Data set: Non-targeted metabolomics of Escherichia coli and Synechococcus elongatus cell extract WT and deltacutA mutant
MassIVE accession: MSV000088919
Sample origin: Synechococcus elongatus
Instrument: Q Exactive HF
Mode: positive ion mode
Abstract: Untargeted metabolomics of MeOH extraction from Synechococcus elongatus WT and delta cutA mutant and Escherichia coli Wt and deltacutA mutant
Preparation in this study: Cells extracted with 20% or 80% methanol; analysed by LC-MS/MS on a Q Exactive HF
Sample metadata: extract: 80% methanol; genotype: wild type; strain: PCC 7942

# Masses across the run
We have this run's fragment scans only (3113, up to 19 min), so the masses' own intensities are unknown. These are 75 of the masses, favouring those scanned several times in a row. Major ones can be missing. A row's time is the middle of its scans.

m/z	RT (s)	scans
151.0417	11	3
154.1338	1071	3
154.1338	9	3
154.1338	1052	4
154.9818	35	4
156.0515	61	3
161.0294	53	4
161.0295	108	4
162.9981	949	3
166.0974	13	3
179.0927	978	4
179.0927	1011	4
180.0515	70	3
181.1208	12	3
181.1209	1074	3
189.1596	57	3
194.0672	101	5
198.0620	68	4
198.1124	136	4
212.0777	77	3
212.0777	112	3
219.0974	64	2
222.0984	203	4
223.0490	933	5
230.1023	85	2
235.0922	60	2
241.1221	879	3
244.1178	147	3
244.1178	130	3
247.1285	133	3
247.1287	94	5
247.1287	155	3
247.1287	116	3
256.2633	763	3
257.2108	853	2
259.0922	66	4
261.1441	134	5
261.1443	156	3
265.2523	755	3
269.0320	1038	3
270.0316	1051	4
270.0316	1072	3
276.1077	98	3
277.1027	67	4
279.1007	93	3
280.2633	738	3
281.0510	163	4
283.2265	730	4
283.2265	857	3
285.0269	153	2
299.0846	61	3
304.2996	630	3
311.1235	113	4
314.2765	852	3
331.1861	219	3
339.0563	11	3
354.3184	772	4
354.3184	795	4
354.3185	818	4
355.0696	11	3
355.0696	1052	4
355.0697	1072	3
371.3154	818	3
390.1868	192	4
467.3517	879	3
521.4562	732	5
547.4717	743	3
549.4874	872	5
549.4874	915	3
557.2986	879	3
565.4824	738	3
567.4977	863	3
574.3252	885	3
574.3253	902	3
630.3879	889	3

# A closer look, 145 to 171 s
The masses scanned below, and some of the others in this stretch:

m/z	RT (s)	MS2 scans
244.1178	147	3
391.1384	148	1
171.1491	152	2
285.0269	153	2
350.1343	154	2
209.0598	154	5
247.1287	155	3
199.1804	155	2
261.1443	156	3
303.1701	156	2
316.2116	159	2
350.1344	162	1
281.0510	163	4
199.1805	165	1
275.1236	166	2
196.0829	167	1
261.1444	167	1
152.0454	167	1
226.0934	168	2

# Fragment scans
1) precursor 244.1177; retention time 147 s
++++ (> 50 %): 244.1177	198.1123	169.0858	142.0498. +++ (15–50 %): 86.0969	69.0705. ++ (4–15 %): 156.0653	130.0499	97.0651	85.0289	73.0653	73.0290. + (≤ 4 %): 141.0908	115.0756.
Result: Likely formula C11H17NO5 ([M+H]+, ion C11H18NO5+). Class: Carboxylic acids and derivatives.
Peak formulas, by exact mass: 244.1177 = C11H18NO5+ (precursor) | 198.1123 = C10H16NO3+ | 169.0858 = C9H13O3+ | 156.0653 = C7H10NO3+ | 142.0498 = C6H8NO3+ | 130.0499 = C5H8NO3+ | 97.0651 = C6H9O+ | 86.0969 = C5H12N+ | 85.0289 = C4H5O2+ | 73.0653 = C4H9O+ | 73.0290 = C3H5O2+ | 69.0705 = C5H9+
Structure candidates for C11H17NO5 [M+H]+, most likely first: CC(C)CC(C(=O)O)N1CC(C(=O)O)CC1=O: 37% | CCC(C)C(C(=O)O)N1CC(C(=O)O)CC1=O: 5% | other: 58%

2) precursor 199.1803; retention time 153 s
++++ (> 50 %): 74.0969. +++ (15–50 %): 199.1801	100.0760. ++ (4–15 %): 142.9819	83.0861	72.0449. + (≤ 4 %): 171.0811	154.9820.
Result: Likely formula C11H22N2O ([M+H]+, ion C11H23N2O+). Class: Organic carbonic acids and derivatives.
Peak formulas, by exact mass: 199.1801 = C11H23N2O+ (precursor) | 100.0760 = C5H10NO+ | 83.0861 = C6H11+ | 74.0969 = C4H12N+ | 72.0449 = C3H6NO+
Structure candidates for C11H22N2O [M+H]+, most likely first: 3-cyclohexyl-1,1-diethylurea, CCN(CC)C(=O)NC1CCCCC1: 20% | other: 80%

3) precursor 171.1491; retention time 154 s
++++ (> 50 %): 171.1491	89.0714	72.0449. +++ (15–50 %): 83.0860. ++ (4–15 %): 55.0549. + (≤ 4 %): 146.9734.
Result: Likely formula C9H18N2O ([M+H]+, ion C9H19N2O+).
Peak formulas, by exact mass: 171.1491 = C9H19N2O+ (precursor) | 89.0714 = C3H9N2O+ | 83.0860 = C6H11+ | 72.0449 = C3H6NO+ | 55.0549 = C4H7+
Structure candidates for C9H18N2O [M+H]+, most likely first: 3-Cyclohexyl-1,1-dimethylurea, CN(C)C(=O)NC1CCCCC1: 28% | other: 72%

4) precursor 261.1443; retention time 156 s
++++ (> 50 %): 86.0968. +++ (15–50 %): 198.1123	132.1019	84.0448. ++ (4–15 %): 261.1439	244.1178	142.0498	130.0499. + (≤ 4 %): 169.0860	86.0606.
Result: Neutral formula C11H20N2O5 ([M+H]+); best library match gamma-Glutamylleucine, SMILES CC(C)CC(N=C(O)CCC(N)C(=O)O)C(=O)O. A positional isomer or stereoisomer could give the same spectrum. Belongs to Carboxylic acids and derivatives.
Peak formulas, by exact mass: 261.1439 = C11H21N2O5+ (precursor) | 244.1178 = C11H18NO5+ | 198.1123 = C10H16NO3+ | 169.0860 = C9H13O3+ | 142.0498 = C6H8NO3+ | 132.1019 = C6H14NO2+ | 130.0499 = C5H8NO3+ | 86.0968 = C5H12N+ | 86.0606 = C4H8NO+ | 84.0448 = C4H6NO+

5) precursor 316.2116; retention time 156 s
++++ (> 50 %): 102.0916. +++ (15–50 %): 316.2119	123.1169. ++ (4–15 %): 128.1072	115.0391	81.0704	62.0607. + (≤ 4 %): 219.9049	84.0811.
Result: Likely formula C16H29NO5 ([M+H]+, ion C16H30NO5+). Class: Fatty Acyls.
Peak formulas, by exact mass: 316.2119 = C16H30NO5+ (precursor) | 128.1072 = C7H14NO+ | 123.1169 = C9H15+ | 115.0391 = C5H7O3+ | 102.0916 = C5H12NO+ | 81.0704 = C6H9+ | 62.0607 = C2H8NO+
Structure candidates for C16H29NO5 [M+H]+, most likely first: COC(=O)CCC(=O)OCCN1C(C)(C)CC(O)CC1(C)C: 11% | CC1(C)CC(OC(=O)CCCC(=O)O)CC(C)(C)N1CCO (in silico): 3% | COC(=O)CCC(=O)OC1CC(C)(C)N(CCO)C(C)(C)C1 (in silico): 3% | other: 83%

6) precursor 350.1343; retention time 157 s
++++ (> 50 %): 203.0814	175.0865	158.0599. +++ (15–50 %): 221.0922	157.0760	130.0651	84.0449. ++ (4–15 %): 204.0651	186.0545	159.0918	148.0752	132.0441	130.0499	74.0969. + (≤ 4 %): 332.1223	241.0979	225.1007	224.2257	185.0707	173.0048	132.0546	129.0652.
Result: Likely formula C16H19N3O6 ([M+H]+, ion C16H20N3O6+). Class: Carboxylic acids and derivatives.
Peak formulas, by exact mass: 221.0922 = C11H13N2O3+ | 204.0651 = C11H10NO3+ | 203.0814 = C11H11N2O2+ | 186.0545 = C11H8NO2+ | 175.0865 = C10H11N2O+ | 159.0918 = C10H11N2+ | 158.0599 = C10H8NO+ | 157.0760 = C10H9N2+ | 148.0752 = C9H10NO+ | 132.0441 = C8H6NO+ | 130.0651 = C9H8N+ | 130.0499 = C5H8NO3+ | 84.0449 = C4H6NO+ | 74.0969 = C4H12N+
Structure candidates for C16H19N3O6 [M+H]+, most likely first: NC(CCC(=O)NC(CC1C(=O)Nc2ccccc21)C(=O)O)C(=O)O (in silico): 14% | other: 86%

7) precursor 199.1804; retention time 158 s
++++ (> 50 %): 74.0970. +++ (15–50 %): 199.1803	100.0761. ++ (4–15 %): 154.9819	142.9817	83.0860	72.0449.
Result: Likely formula C11H22N2O ([M+H]+, ion C11H23N2O+). Class: Organic carbonic acids and derivatives.
Peak formulas, by exact mass: 199.1803 = C11H23N2O+ (precursor) | 100.0761 = C5H10NO+ | 83.0860 = C6H11+ | 74.0970 = C4H12N+ | 72.0449 = C3H6NO+
Structure candidates for C11H22N2O [M+H]+, most likely first: 3-cyclohexyl-1,1-diethylurea, CCN(CC)C(=O)NC1CCCCC1: 20% | other: 80%

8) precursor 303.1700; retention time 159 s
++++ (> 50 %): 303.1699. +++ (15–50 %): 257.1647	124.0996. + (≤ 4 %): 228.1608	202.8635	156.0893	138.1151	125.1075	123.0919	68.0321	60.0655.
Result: Ion formula C17H23N2O3+; adduct and structure open.
Peak formulas, by exact mass: 303.1699 = C17H23N2O3+ (precursor) | 257.1647 = C16H21N2O+ | 125.1075 = C7H13N2+ | 123.0919 = C7H11N2+

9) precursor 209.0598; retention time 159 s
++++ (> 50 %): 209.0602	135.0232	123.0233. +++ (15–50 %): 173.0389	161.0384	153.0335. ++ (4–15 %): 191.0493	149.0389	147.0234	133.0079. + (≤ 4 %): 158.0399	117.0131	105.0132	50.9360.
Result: Formula only (level 4): ion C14H9O2+; adduct uncertain.

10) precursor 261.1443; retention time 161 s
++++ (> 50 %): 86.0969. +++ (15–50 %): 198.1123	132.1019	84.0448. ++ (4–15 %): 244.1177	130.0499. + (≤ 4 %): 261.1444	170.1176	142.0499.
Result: [M+H]+, C11H20N2O5, CC(C)CC(N=C(O)CCC(N)C(=O)O)C(=O)O, gamma-Glutamylleucine [level 2] No standard was run, so an isomer is possible. Belongs to Organic acids and derivatives / Carboxylic acids and derivatives.
Peak formulas, by exact mass: 261.1444 = C11H21N2O5+ (precursor) | 244.1177 = C11H18NO5+ | 198.1123 = C10H16NO3+ | 170.1176 = C9H16NO2+ | 142.0499 = C6H8NO3+ | 132.1019 = C6H14NO2+ | 130.0499 = C5H8NO3+ | 86.0969 = C5H12N+ | 84.0448 = C4H6NO+

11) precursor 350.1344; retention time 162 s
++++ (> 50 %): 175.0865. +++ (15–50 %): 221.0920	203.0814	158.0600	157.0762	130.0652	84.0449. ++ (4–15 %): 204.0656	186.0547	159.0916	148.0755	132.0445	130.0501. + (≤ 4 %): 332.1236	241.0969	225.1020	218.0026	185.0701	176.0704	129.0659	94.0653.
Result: Likely formula C16H19N3O6 ([M+H]+, ion C16H20N3O6+). Class: Carboxylic acids and derivatives.
Peak formulas, by exact mass: 221.0920 = C11H13N2O3+ | 204.0656 = C11H10NO3+ | 203.0814 = C11H11N2O2+ | 186.0547 = C11H8NO2+ | 175.0865 = C10H11N2O+ | 159.0916 = C10H11N2+ | 158.0600 = C10H8NO+ | 157.0762 = C10H9N2+ | 148.0755 = C9H10NO+ | 132.0445 = C8H6NO+ | 130.0652 = C9H8N+ | 130.0501 = C5H8NO3+ | 84.0449 = C4H6NO+
Structure candidates for C16H19N3O6 [M+H]+, most likely first: NC(CCC(=O)NC(CC1C(=O)Nc2ccccc21)C(=O)O)C(=O)O (in silico): 14% | other: 86%

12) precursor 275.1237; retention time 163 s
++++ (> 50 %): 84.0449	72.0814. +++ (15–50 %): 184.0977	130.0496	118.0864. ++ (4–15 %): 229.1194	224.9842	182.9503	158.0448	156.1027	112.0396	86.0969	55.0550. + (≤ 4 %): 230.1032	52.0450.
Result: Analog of Pyroglutamylvaline (CC(C)C(NC(=O)C1CCC(=O)N1)C(=O)O); mass difference +46.0055, +CH2O2. So [M+H]+ of C11H18N2O6. The formula is firmer than the structure.
Peak formulas, by exact mass: 229.1194 = C10H17N2O4+ | 184.0977 = C9H14NO3+ | 130.0496 = C5H8NO3+ | 118.0864 = C5H12NO2+ | 86.0969 = C5H12N+ | 84.0449 = C4H6NO+ | 72.0814 = C4H10N+ | 55.0550 = C4H7+

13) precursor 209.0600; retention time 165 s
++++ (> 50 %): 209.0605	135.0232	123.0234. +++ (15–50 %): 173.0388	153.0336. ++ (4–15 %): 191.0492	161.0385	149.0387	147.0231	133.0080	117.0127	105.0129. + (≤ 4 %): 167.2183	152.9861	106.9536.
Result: Formula only (level 4): ion C14H9O2+; adduct uncertain.

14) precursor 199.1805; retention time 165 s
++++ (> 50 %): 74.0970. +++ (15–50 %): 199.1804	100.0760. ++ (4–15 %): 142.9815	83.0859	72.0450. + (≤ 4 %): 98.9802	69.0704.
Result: Likely formula C11H22N2O ([M+H]+, ion C11H23N2O+). Class: Organic carbonic acids and derivatives.
Peak formulas, by exact mass: 199.1804 = C11H23N2O+ (precursor) | 100.0760 = C5H10NO+ | 83.0859 = C6H11+ | 74.0970 = C4H12N+ | 72.0450 = C3H6NO+
Structure candidates for C11H22N2O [M+H]+, most likely first: 3-cyclohexyl-1,1-diethylurea, CCN(CC)C(=O)NC1CCCCC1: 20% | other: 80%

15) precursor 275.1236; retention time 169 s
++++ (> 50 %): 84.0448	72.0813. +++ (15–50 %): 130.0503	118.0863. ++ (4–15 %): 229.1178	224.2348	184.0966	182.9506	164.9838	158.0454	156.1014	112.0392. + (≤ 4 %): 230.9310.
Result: Likely formula C11H18N2O6 ([M+H]+, ion C11H19N2O6+). Class: Carboxylic acids and derivatives.
Peak formulas, by exact mass: 184.0966 = C9H14NO3+ | 158.0454 = C6H8NO4+ | 156.1014 = C8H14NO2+ | 130.0503 = C5H8NO3+ | 118.0863 = C5H12NO2+ | 112.0392 = C5H6NO2+ | 84.0448 = C4H6NO+ | 72.0813 = C4H10N+
Structure candidates for C11H18N2O6 [M+H]+, most likely first: CC(C)C(NC(=O)CCC(NC=O)C(=O)O)C(=O)O (in silico): 19% | other: 81%

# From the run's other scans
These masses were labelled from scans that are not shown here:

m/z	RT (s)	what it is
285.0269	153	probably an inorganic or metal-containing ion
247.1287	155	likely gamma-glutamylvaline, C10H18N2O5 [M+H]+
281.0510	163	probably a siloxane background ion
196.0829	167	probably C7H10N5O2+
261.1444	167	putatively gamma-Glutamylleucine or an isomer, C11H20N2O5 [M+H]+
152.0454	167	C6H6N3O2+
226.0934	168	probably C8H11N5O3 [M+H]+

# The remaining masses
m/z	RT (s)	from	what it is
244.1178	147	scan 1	probably C11H17NO5 [M+H]+
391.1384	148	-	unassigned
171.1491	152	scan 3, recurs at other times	probably C9H18N2O [M+H]+ (perhaps background, or a peak's tail)
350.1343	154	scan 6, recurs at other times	probably C16H19N3O6 [M+H]+ (perhaps background, or a peak's tail)
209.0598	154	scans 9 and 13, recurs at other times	C14H9O2+ (perhaps background, or a peak's tail)
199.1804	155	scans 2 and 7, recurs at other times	probably C11H22N2O [M+H]+ (perhaps background, or a peak's tail)
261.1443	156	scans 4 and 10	putatively gamma-Glutamylleucine or an isomer, C11H20N2O5 [M+H]+
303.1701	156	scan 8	C17H23N2O3+
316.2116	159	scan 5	probably C16H29NO5 [M+H]+
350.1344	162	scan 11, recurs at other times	probably C16H19N3O6 [M+H]+ (perhaps background, or a peak's tail)
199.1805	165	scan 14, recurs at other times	probably C11H22N2O [M+H]+ (perhaps background, or a peak's tail)
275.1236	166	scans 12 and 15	probably C11H18N2O6 [M+H]+